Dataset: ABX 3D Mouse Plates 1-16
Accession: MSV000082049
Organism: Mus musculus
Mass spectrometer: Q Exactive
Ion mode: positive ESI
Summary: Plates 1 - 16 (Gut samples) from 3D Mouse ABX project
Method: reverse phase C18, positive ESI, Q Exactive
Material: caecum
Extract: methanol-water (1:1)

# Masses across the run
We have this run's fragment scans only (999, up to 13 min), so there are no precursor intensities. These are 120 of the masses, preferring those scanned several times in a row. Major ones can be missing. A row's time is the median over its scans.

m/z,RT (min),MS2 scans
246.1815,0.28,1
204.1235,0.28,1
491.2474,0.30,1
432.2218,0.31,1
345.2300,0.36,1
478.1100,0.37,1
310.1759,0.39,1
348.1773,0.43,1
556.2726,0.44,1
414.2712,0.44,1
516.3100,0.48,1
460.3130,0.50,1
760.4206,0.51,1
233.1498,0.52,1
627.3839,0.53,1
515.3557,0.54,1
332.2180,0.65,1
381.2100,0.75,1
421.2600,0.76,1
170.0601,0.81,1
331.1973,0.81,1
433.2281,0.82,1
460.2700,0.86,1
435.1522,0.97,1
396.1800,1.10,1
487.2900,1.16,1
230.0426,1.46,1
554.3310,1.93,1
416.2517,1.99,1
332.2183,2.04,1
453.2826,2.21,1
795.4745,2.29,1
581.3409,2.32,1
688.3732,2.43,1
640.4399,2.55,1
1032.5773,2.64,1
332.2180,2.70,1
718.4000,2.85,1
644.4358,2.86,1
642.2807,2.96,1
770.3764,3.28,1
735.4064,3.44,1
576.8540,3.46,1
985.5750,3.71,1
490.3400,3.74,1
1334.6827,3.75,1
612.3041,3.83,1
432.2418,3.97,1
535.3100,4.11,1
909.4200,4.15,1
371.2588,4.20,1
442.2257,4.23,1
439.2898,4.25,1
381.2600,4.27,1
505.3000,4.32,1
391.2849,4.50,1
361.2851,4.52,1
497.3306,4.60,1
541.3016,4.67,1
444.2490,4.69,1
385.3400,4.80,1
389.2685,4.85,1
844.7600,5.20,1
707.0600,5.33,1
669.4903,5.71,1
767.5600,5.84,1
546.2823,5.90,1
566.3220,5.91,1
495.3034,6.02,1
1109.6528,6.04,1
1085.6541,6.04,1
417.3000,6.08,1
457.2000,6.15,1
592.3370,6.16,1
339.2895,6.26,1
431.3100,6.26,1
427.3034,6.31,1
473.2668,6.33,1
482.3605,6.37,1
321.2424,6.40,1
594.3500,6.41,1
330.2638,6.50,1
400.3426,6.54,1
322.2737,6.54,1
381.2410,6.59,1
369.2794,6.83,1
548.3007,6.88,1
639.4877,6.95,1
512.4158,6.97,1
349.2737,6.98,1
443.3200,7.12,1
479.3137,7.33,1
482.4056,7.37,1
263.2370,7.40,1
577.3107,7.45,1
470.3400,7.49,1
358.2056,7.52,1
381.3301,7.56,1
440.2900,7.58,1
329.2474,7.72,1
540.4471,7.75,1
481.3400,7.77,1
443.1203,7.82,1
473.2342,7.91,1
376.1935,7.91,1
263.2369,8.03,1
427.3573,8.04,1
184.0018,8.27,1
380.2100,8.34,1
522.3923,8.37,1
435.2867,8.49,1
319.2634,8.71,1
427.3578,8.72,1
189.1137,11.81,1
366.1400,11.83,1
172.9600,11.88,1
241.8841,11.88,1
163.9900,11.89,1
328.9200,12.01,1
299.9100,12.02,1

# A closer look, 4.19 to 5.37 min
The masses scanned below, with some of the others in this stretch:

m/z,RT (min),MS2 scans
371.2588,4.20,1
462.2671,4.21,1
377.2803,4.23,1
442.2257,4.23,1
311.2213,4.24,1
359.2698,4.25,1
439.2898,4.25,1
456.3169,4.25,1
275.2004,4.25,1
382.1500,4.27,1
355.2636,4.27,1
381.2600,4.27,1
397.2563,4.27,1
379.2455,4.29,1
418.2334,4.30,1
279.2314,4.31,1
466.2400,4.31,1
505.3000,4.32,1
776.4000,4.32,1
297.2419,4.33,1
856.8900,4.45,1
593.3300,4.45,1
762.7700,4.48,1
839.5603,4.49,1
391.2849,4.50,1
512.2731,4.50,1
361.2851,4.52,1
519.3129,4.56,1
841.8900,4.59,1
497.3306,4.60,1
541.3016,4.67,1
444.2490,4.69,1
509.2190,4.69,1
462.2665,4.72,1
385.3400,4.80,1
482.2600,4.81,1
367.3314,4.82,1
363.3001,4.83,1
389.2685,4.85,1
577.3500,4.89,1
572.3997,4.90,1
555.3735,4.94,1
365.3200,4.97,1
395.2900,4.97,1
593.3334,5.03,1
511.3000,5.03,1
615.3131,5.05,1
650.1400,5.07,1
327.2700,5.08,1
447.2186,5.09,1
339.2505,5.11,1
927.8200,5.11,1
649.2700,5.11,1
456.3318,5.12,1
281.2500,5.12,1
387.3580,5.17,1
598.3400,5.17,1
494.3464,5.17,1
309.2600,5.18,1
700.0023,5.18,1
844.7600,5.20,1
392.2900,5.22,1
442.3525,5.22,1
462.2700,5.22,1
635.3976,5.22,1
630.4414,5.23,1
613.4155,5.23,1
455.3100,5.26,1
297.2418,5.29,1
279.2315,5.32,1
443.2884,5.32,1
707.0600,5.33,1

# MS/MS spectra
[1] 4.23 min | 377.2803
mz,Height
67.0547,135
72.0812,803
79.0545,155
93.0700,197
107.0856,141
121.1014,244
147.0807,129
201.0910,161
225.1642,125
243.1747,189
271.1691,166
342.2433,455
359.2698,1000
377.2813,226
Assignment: Likely formula C22H36N2O3 ([M+H]+, ion C22H37N2O3+).
Peak formulas, by exact mass:
  67.0547 = C5H7+
  72.0812 = C4H10N+
  79.0545 = C6H7+
  93.0700 = C7H9+
  107.0856 = C8H11+
  121.1014 = C9H13+
  147.0807 = C10H11O+
  201.0910 = C13H13O2+
  243.1747 = C17H23O+
  342.2433 = C22H32NO2+
  359.2698 = C22H35N2O2+
  377.2813 = precursor

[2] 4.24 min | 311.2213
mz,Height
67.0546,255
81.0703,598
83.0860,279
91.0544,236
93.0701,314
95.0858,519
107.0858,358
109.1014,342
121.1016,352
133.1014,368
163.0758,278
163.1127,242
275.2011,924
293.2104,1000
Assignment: Ion formula C18H31O4+; adduct and structure open. Likely class: Fatty Acyls.
Peak formulas, by exact mass:
  67.0546 = C5H7+
  81.0703 = C6H9+
  83.0860 = C6H11+
  91.0544 = C7H7+
  93.0701 = C7H9+
  95.0858 = C7H11+
  107.0858 = C8H11+
  109.1014 = C8H13+
  121.1016 = C9H13+
  133.1014 = C10H13+
  163.0758 = C10H11O2+
  163.1127 = C11H15O+
  275.2011 = C18H27O2+
  293.2104 = C18H29O3+

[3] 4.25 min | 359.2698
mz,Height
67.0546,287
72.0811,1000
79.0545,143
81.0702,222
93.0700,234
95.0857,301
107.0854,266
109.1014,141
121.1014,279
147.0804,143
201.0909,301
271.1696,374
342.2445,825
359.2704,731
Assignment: Appears at about the same time as scan 1, and the two masses fit one molecule, C22H36N2O3, as [M+H]+ there and [M+H-H2O]+ here. The ion is then C22H35N2O2+.
Peak formulas, by exact mass:
  67.0546 = C5H7+
  72.0811 = C4H10N+
  79.0545 = C6H7+
  81.0702 = C6H9+
  93.0700 = C7H9+
  95.0857 = C7H11+
  107.0854 = C8H11+
  109.1014 = C8H13+
  121.1014 = C9H13+
  147.0804 = C10H11O+
  201.0909 = C13H13O2+
  271.1696 = C18H23O2+
  342.2445 = C22H32NO2+
  359.2704 = precursor

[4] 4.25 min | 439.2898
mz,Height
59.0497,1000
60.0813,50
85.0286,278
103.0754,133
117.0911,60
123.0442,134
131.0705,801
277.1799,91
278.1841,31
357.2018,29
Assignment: Likely formula C21H42O9 ([M+H]+, ion C21H43O9+). Likely class: Organooxygen compounds.
Peak formulas, by exact mass:
  59.0497 = C3H7O+
  85.0286 = C4H5O2+
  103.0754 = C5H11O2+
  117.0911 = C6H13O2+
  123.0442 = C7H7O2+
  131.0705 = C6H11O3+
Possible structures for C21H42O9 [M+H]+ (probability):
  CC(O)COC(C)COC(C)COC(C)COC(C)COC(C)COC(C)C(=O)O (in silico): 0.17
  CC(O)COC(C)COC(C)COC(C)COC(C)COC(C)COCCC(=O)O: 0.08
  other: 0.75

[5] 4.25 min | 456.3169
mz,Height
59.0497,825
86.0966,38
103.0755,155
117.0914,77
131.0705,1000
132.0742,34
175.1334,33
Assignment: Comes out with scan 4, and the two masses fit one molecule, C21H42O9, as [M+H]+ there and [M+NH4]+ here. So this ion is probably C21H46NO9+.
Peak formulas, by exact mass:
  59.0497 = C3H7O+
  103.0755 = C5H11O2+
  117.0914 = C6H13O2+
  131.0705 = C6H11O3+
Possible structures for C21H42O9 [M+NH4]+ (probability):
  CC(O)COC(C)COC(C)COC(C)COC(C)COC(C)COC(C)C(=O)O (in silico): 0.15
  CC(O)COC(C)COC(C)COC(C)COC(C)COC(C)COCCC(=O)O: 0.05
  other: 0.80

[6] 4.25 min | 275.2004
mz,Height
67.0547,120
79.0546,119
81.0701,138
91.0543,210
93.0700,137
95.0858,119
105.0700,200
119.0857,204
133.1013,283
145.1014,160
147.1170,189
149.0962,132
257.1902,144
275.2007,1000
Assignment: Ion formula C18H27O2+; adduct and structure open. Likely class: Fatty Acyls. May be an in-source fragment.
Peak formulas, by exact mass:
  67.0547 = C5H7+
  79.0546 = C6H7+
  81.0701 = C6H9+
  91.0543 = C7H7+
  93.0700 = C7H9+
  95.0858 = C7H11+
  105.0700 = C8H9+
  119.0857 = C9H11+
  133.1013 = C10H13+
  145.1014 = C11H13+
  147.1170 = C11H15+
  149.0962 = C10H13O+
  257.1902 = C18H25O+
  275.2007 = precursor

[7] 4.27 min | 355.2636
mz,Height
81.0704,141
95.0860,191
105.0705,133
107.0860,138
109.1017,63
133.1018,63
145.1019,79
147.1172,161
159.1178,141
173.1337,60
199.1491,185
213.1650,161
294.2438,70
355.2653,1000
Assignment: Ion formula C24H35O2+; adduct and structure open. Likely class: Steroids and steroid derivatives.
Peak formulas, by exact mass:
  81.0704 = C6H9+
  95.0860 = C7H11+
  105.0705 = C8H9+
  107.0860 = C8H11+
  109.1017 = C8H13+
  133.1018 = C10H13+
  145.1019 = C11H13+
  147.1172 = C11H15+
  159.1178 = C12H15+
  199.1491 = C15H19+
  213.1650 = C16H21+
  355.2653 = precursor
Possible structures for C24H38O4 [M+H-2H2O]+ (probability):
  Apocholic acid, CC(CCC(=O)O)C1CCC2=C3CCC4CC(O)CCC4(C)C3CC(O)C21C: 0.14
  CC(CCC(=O)O)C1CCC2C3C(O)CC4CC(O)C=CC4(C)C3CCC12C (in silico): 0.03
  other: 0.83

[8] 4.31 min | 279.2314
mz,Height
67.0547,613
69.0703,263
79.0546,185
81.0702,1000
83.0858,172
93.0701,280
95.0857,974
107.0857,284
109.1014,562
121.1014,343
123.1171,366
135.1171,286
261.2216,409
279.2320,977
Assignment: Ion formula C18H31O2+; adduct and structure open. Likely class: Fatty Acyls.
Peak formulas, by exact mass:
  67.0547 = C5H7+
  69.0703 = C5H9+
  79.0546 = C6H7+
  81.0702 = C6H9+
  83.0858 = C6H11+
  93.0701 = C7H9+
  95.0857 = C7H11+
  107.0857 = C8H11+
  109.1014 = C8H13+
  121.1014 = C9H13+
  123.1171 = C9H15+
  135.1171 = C10H15+
  261.2216 = C18H29O+
  279.2320 = precursor

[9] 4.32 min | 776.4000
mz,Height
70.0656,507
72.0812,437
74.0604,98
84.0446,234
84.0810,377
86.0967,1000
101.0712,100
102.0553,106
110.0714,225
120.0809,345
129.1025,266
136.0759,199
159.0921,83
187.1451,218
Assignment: By mass alone: 159.0921 C10H11N2+, 136.0759 C8H10NO+, 129.1025 C6H13N2O+, 120.0809 C8H10N+, 110.0714 C5H8N3+, 102.0553 C4H8NO2+, 101.0712 C4H9N2O+, 86.0967 C5H12N+, 84.0810 C5H10N+, 84.0446 C4H6NO+, 74.0604 C3H8NO+, 72.0812 C4H10N+, 70.0656 C4H8N+. Possible markers: 136.0759 (tyrosine immonium), 120.0809 (phenylalanine immonium), 110.0714 (histidine immonium).

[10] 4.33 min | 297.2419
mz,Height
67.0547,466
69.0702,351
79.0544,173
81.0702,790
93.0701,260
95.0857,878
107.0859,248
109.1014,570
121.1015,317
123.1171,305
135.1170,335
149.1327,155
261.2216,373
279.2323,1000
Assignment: A weak lead: FA 18:1;O2, C18H34O4, [M+H-H2O]+.
Peak formulas, by exact mass:
  67.0547 = C5H7+
  69.0702 = C5H9+
  79.0544 = C6H7+
  81.0702 = C6H9+
  93.0701 = C7H9+
  95.0857 = C7H11+
  107.0859 = C8H11+
  109.1014 = C8H13+
  121.1015 = C9H13+
  123.1171 = C9H15+
  135.1170 = C10H15+
  149.1327 = C11H17+
  261.2216 = C18H29O+
  279.2323 = C18H31O2+

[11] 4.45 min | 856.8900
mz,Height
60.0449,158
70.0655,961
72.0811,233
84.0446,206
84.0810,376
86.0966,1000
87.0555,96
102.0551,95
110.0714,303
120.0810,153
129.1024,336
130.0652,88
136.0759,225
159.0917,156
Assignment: By mass alone: 159.0917 C10H11N2+, 136.0759 C8H10NO+, 130.0652 C9H8N+, 129.1024 C6H13N2O+, 120.0810 C8H10N+, 110.0714 C5H8N3+, 102.0551 C4H8NO2+, 87.0555 C3H7N2O+, 86.0966 C5H12N+, 84.0810 C5H10N+, 84.0446 C4H6NO+, 72.0811 C4H10N+, 70.0655 C4H8N+, 60.0449 C2H6NO+. Possible markers: 159.0917 (tryptophan immonium), 136.0759 (tyrosine immonium), 120.0810 (phenylalanine immonium).

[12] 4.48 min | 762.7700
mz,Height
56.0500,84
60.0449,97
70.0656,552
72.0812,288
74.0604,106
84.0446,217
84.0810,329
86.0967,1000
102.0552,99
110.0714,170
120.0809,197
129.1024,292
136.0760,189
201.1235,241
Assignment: By mass alone: 136.0760 C8H10NO+, 129.1024 C6H13N2O+, 120.0809 C8H10N+, 110.0714 C5H8N3+, 102.0552 C4H8NO2+, 86.0967 C5H12N+, 84.0810 C5H10N+, 84.0446 C4H6NO+, 74.0604 C3H8NO+, 72.0812 C4H10N+, 70.0656 C4H8N+, 60.0449 C2H6NO+, 56.0500 C3H6N+. Possible markers: 136.0760 (tyrosine immonium), 120.0809 (phenylalanine immonium), 110.0714 (histidine immonium).

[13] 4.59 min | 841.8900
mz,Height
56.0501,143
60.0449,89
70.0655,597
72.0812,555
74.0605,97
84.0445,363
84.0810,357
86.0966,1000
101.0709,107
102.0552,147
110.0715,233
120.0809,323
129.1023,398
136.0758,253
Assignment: By mass alone: 136.0758 C8H10NO+, 129.1023 C6H13N2O+, 120.0809 C8H10N+, 110.0715 C5H8N3+, 102.0552 C4H8NO2+, 101.0709 C4H9N2O+, 86.0966 C5H12N+, 84.0810 C5H10N+, 84.0445 C4H6NO+, 74.0605 C3H8NO+, 72.0812 C4H10N+, 70.0655 C4H8N+, 60.0449 C2H6NO+, 56.0501 C3H6N+. Possible markers: 136.0758 (tyrosine immonium), 120.0809 (phenylalanine immonium), 110.0715 (histidine immonium).

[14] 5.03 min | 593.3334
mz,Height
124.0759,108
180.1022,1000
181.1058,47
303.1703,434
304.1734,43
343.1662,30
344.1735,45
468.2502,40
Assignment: Tentatively Urobilinogen, CCC1=C(C)C(Cc2[nH]c(Cc3[nH]c(CC4NC(=O)C(C)=C4CC)c(C)c3CCC(=O)O)c(CCC(=O)O)c2C)NC1=O (C33H44N4O6, [M+H]+). Likely class: Tetrapyrroles and derivatives.
Peak formulas, by exact mass:
  124.0759 = C7H10NO+
  180.1022 = C10H14NO2+
  303.1703 = C17H23N2O3+
Possible structures for C33H44N4O6 [M+H]+ (probability):
  Urobilinogen, CCC1=C(C)C(Cc2[nH]c(Cc3[nH]c(CC4NC(=O)C(C)=C4CC)c(C)c3CCC(=O)O)c(CCC(=O)O)c2C)NC1=O: 0.70
  CCC1=C(C)C(Cc2[nH]c(Cc3[nH]c(CC4NC(=O)C(CC)=C4C)c(C)c3CCC(=O)O)c(CCC(=O)O)c2C)NC1=O: 0.06
  other: 0.24

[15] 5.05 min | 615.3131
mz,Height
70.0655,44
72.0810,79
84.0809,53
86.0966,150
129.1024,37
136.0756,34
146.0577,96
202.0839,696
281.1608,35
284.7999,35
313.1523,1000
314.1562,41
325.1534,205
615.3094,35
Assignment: Elutes with scan 14, and the two masses fit one molecule, C33H44N4O6, as [M+H]+ there and [M+Na]+ here. Tentatively Urobilinogen, CCC1=C(C)C(Cc2[nH]c(Cc3[nH]c(CC4NC(=O)C(C)=C4CC)c(C)c3CCC(=O)O)c(CCC(=O)O)c2C)NC1=O (C33H44N4O6, [M+Na]+). A better scan would help confirm this.
Peak formulas, by exact mass:
  70.0655 = C4H8N+
  72.0810 = C4H10N+
  84.0809 = C5H10N+
  86.0966 = C5H12N+
  146.0577 = C7H9NNaO+
  202.0839 = C10H13NNaO2+
  325.1534 = C17H22N2NaO3+
  615.3094 = precursor
Possible structures for C33H44N4O6 [M+Na]+ (probability):
  Urobilinogen, CCC1=C(C)C(Cc2[nH]c(Cc3[nH]c(CC4NC(=O)C(C)=C4CC)c(C)c3CCC(=O)O)c(CCC(=O)O)c2C)NC1=O: 0.55
  CCC1=C(C)C(Cc2[nH]c(Cc3[nH]c(CC4NC(=O)C(CC)=C4C)c(C)c3CCC(=O)O)c(CCC(=O)O)c2C)NC1=O: 0.06
  other: 0.39

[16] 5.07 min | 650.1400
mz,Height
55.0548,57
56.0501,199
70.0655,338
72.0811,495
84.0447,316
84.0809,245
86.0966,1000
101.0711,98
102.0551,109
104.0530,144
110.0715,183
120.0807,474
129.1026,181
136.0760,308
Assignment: By mass alone: 136.0760 C8H10NO+, 129.1026 C6H13N2O+, 120.0807 C8H10N+, 110.0715 C5H8N3+, 102.0551 C4H8NO2+, 101.0711 C4H9N2O+, 86.0966 C5H12N+, 84.0809 C5H10N+, 84.0447 C4H6NO+, 72.0811 C4H10N+, 70.0655 C4H8N+, 56.0501 C3H6N+, 55.0548 C4H7+. Possible markers: 136.0760 (tyrosine immonium), 120.0807 (phenylalanine immonium), 110.0715 (histidine immonium).

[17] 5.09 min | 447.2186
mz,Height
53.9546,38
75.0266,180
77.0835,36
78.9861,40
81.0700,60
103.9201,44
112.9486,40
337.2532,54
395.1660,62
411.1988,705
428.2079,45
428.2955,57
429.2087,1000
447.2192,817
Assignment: Losses from the precursor: H2O to 429.2087, 2 H2O to 411.1988. By mass alone: 81.0700 C6H9+. Ranked ion formulas (unconfirmed): C25H35O5S+ 0.13.

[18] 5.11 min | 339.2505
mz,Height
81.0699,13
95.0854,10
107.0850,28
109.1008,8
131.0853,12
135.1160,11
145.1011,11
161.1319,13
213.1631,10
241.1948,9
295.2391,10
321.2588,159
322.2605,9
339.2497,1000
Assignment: Tentative composition C18H36NaO4+. This spectrum alone may not be enough to confirm it.

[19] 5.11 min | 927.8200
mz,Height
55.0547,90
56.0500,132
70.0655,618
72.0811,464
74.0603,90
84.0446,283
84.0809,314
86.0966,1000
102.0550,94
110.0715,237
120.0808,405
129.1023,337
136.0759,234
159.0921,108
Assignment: By mass alone: 159.0921 C10H11N2+, 136.0759 C8H10NO+, 129.1023 C6H13N2O+, 120.0808 C8H10N+, 110.0715 C5H8N3+, 102.0550 C4H8NO2+, 86.0966 C5H12N+, 84.0809 C5H10N+, 84.0446 C4H6NO+, 74.0603 C3H8NO+, 72.0811 C4H10N+, 70.0655 C4H8N+, 56.0500 C3H6N+, 55.0547 C4H7+. Possible markers: 136.0759 (tyrosine immonium), 120.0808 (phenylalanine immonium), 110.0715 (histidine immonium).

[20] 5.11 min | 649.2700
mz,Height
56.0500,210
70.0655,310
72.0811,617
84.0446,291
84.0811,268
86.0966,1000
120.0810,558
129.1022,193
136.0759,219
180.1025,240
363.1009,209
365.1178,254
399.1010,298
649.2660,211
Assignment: By mass alone: 136.0759 C8H10NO+, 129.1022 C6H13N2O+, 120.0810 C8H10N+, 86.0966 C5H12N+, 84.0811 C5H10N+, 84.0446 C4H6NO+, 72.0811 C4H10N+, 70.0655 C4H8N+, 56.0500 C3H6N+. Possible markers: 136.0759 (tyrosine immonium), 120.0810 (phenylalanine immonium), 86.0966 (leucine or isoleucine immonium).

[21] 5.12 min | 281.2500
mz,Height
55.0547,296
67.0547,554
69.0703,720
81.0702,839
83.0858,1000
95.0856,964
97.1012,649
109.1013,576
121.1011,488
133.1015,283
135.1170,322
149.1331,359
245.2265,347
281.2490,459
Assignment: By mass alone: 149.1331 C11H17+, 81.0702 C6H9+, 69.0703 C5H9+, 67.0547 C5H7+, 55.0547 C4H7+.

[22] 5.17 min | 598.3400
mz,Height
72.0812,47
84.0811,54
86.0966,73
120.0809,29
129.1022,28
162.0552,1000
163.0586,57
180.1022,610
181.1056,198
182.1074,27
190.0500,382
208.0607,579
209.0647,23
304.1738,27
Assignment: By mass alone: 86.0966 C5H12N+, 84.0811 C5H10N+.

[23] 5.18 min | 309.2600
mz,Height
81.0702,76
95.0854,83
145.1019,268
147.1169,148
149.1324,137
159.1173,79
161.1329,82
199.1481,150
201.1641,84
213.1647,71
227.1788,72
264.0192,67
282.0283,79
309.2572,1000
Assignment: Tentative composition C23H33+.
Peak formulas, by exact mass:
  81.0702 = C6H9+
  95.0854 = C7H11+
  145.1019 = C11H13+
  147.1169 = C11H15+
  149.1324 = C11H17+
  159.1173 = C12H15+
  161.1329 = C12H17+
  199.1481 = C15H19+
  201.1641 = C15H21+
  213.1647 = C16H21+
  227.1788 = C17H23+
  309.2572 = precursor

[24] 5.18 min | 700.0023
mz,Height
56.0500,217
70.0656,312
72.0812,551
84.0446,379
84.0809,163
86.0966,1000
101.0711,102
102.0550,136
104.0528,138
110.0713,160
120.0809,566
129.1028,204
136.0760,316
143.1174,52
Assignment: By mass alone: 136.0760 C8H10NO+, 129.1028 C6H13N2O+, 120.0809 C8H10N+, 110.0713 C5H8N3+, 102.0550 C4H8NO2+, 101.0711 C4H9N2O+, 86.0966 C5H12N+, 84.0809 C5H10N+, 84.0446 C4H6NO+, 72.0812 C4H10N+, 70.0656 C4H8N+, 56.0500 C3H6N+. Possible markers: 136.0760 (tyrosine immonium), 120.0809 (phenylalanine immonium), 110.0713 (histidine immonium).

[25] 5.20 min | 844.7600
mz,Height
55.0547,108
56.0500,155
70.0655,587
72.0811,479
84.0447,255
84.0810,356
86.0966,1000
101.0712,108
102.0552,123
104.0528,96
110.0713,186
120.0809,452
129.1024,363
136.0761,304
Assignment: By mass alone: 136.0761 C8H10NO+, 129.1024 C6H13N2O+, 120.0809 C8H10N+, 110.0713 C5H8N3+, 102.0552 C4H8NO2+, 101.0712 C4H9N2O+, 86.0966 C5H12N+, 84.0810 C5H10N+, 84.0447 C4H6NO+, 72.0811 C4H10N+, 70.0655 C4H8N+, 56.0500 C3H6N+, 55.0547 C4H7+. Possible markers: 136.0761 (tyrosine immonium), 120.0809 (phenylalanine immonium), 110.0713 (histidine immonium).

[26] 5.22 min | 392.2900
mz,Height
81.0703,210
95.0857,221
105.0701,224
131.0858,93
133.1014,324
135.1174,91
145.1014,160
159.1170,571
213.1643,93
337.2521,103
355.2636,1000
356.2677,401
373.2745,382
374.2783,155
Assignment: By mass alone: 159.1170 C12H15+, 145.1014 C11H13+, 135.1174 C10H15+, 133.1014 C10H13+, 131.0858 C10H11+, 105.0701 C8H9+, 95.0857 C7H11+, 81.0703 C6H9+.

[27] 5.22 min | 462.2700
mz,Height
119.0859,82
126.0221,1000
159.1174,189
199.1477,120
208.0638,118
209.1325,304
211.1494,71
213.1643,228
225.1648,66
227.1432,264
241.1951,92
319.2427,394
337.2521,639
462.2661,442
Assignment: Tentative composition C26H40NO4S+.
Peak formulas, by exact mass:
  119.0859 = C9H11+
  126.0221 = C2H8NO3S+
  159.1174 = C12H15+
  199.1477 = C15H19+
  208.0638 = C7H14NO4S+
  209.1325 = C16H17+
  211.1494 = C16H19+
  213.1643 = C16H21+
  225.1648 = C17H21+
  227.1432 = C16H19O+
  241.1951 = C18H25+
  319.2427 = C24H31+
  337.2521 = C24H33O+
  462.2661 = precursor

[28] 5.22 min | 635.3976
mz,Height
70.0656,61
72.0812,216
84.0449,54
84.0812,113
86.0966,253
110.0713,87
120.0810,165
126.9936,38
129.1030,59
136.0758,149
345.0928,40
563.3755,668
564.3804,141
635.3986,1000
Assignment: By mass alone: 136.0758 C8H10NO+, 129.1030 C6H13N2O+, 120.0810 C8H10N+, 110.0713 C5H8N3+, 86.0966 C5H12N+, 84.0812 C5H10N+, 84.0449 C4H6NO+, 72.0812 C4H10N+, 70.0656 C4H8N+. Possible markers: 136.0758 (tyrosine immonium), 120.0810 (phenylalanine immonium), 86.0966 (leucine or isoleucine immonium).

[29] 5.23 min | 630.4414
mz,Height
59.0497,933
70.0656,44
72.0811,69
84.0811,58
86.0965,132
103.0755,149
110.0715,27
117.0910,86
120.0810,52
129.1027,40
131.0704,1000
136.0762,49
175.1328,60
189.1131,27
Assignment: Tentative composition C30H64NO12+.
Peak formulas, by exact mass:
  59.0497 = C3H7O+
  103.0755 = C5H11O2+
  117.0910 = C6H13O2+
  131.0704 = C6H11O3+
  175.1328 = C9H19O3+
Possible structures for C30H60O12 [M+NH4]+ (probability):
  CC(O)COC(C)COC(C)COC(C)COC(C)COC(C)COC(C)COC(C)COC(C)COC(C)C(=O)O (in silico): 0.07
  CC(O)COC(C)COC(C)COC(C)COC(C)COC(C)COC(C)COC(C)COC(C)COCCC(=O)O: 0.04
  other: 0.89

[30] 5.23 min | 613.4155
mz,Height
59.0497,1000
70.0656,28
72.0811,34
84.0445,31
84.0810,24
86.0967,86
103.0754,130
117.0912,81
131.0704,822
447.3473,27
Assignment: Tentative composition C30H61O12+. This ion alone may not settle the call.
Peak formulas, by exact mass:
  59.0497 = C3H7O+
  103.0754 = C5H11O2+
  117.0912 = C6H13O2+
  131.0704 = C6H11O3+

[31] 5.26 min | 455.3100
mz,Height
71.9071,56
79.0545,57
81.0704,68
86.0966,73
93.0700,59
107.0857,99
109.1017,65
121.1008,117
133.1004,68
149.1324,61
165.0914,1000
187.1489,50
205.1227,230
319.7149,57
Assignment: Tentative composition C22H44N2NaO6+. This ion alone may not settle the call.
Peak formulas, by exact mass:
  79.0545 = C6H7+
  81.0704 = C6H9+
  86.0966 = C5H12N+
  93.0700 = C7H9+
  107.0857 = C8H11+
  109.1017 = C8H13+
  121.1008 = C9H13+
  133.1004 = C10H13+
  149.1324 = C11H17+
  165.0914 = C10H13O2+
  187.1489 = C14H19+
  205.1227 = C13H17O2+

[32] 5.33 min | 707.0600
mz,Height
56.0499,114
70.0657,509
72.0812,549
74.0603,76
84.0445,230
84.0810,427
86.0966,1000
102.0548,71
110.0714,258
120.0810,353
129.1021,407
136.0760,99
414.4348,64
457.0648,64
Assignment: By mass alone: 136.0760 C8H10NO+, 120.0810 C8H10N+, 110.0714 C5H8N3+, 102.0548 C4H8NO2+, 86.0966 C5H12N+, 84.0810 C5H10N+, 84.0445 C4H6NO+, 74.0603 C3H8NO+, 72.0812 C4H10N+, 70.0657 C4H8N+, 56.0499 C3H6N+. Possible markers: 120.0810 (phenylalanine immonium), 110.0714 (histidine immonium), 86.0966 (leucine or isoleucine immonium).

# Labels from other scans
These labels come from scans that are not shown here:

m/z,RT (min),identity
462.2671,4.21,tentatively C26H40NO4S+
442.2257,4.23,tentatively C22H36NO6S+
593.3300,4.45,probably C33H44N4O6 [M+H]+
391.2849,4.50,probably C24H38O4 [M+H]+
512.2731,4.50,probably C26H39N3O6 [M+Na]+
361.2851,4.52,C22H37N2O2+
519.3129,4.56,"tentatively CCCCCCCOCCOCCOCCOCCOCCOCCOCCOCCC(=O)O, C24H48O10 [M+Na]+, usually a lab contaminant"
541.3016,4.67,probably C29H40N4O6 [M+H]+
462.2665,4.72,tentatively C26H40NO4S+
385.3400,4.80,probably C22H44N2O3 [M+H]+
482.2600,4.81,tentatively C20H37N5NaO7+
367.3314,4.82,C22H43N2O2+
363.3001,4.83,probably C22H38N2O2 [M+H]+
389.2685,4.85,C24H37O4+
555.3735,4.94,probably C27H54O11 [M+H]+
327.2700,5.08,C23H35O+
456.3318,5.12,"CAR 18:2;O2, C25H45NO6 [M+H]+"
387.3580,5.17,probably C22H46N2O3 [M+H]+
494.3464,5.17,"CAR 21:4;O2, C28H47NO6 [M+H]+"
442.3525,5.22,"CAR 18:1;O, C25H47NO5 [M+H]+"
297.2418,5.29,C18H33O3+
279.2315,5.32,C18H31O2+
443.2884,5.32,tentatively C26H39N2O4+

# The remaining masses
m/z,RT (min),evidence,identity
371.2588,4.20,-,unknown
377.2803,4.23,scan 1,probably C22H36N2O3 [M+H]+
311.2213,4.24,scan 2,C18H31O4+
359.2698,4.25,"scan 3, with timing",probably [M+H-H2O]+ of the molecule that gives 377.2803 (C22H36N2O3)
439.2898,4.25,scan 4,probably C21H42O9 [M+H]+
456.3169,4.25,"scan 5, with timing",probably [M+NH4]+ of the molecule that gives 439.2898 (C21H42O9)
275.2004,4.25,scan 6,C18H27O2+
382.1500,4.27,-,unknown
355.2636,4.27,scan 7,C24H35O2+
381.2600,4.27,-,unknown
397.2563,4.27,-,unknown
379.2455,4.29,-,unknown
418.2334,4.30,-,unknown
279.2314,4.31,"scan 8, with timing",probably [M+H-2H2O]+ of the molecule that gives 297.2419 (tentatively FA 18:1;O2)
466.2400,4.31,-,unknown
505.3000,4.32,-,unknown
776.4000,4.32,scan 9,unknown
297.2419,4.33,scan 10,"tentatively FA 18:1;O2, C18H34O4 [M+H-H2O]+"
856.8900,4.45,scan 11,unknown
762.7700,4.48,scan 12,unknown
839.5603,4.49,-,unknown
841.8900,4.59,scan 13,unknown
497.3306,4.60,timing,"probably [M+H]+ of the molecule that gives 519.3129 (tentatively CCCCCCCOCCOCCOCCOCCOCCOCCOCCOCCC(=O)O), usually a lab contaminant"
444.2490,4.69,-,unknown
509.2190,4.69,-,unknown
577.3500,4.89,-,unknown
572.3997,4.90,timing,probably [M+NH4]+ of the molecule that gives 555.3735 (C27H54O11)
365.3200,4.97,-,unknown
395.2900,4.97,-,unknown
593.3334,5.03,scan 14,"tentatively Urobilinogen, C33H44N4O6 [M+H]+"
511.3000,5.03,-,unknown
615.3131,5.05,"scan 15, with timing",probably [M+Na]+ of the molecule that gives 593.3334 (tentatively Urobilinogen)
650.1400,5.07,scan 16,unknown
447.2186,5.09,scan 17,unknown
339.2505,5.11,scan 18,tentatively C18H36NaO4+
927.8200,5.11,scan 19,unknown
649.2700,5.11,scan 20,unknown
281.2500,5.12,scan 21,unknown
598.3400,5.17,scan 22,unknown
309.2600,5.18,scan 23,tentatively C23H33+
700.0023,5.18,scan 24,unknown
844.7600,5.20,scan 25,unknown
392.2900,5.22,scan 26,unknown
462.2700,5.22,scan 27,tentatively C26H40NO4S+
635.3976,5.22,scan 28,unknown
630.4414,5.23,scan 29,tentatively C30H64NO12+
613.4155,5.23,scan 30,tentatively C30H61O12+
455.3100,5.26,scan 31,tentatively C22H44N2NaO6+
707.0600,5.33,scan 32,unknown

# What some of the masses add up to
- At 4.23 min, 2 masses probably come from one molecule, C22H36N2O3: 377.2803 [M+H]+ and 359.2698 [M+H-H2O]+.
- At 4.25 min, 2 masses probably come from one molecule, C21H42O9: 439.2898 [M+H]+ and 456.3169 [M+NH4]+.
- At 4.33 min, 2 masses probably come from one molecule, tentatively FA 18:1;O2 (C18H34O4): 297.2419 [M+H-H2O]+ and 279.2314 [M+H-2H2O]+.
- At 4.56 min, 2 masses probably come from one molecule, tentatively CCCCCCCOCCOCCOCCOCCOCCOCCOCCOCCC(=O)O (C24H48O10), usually a lab contaminant: 519.3129 [M+Na]+ and 497.3306 [M+H]+.
- At 4.94 min, 2 masses probably come from one molecule, C27H54O11: 555.3735 [M+H]+ and 572.3997 [M+NH4]+.
- At 5.03 min, 2 masses probably come from one molecule, tentatively Urobilinogen (C33H44N4O6): 593.3334 [M+H]+ and 615.3131 [M+Na]+.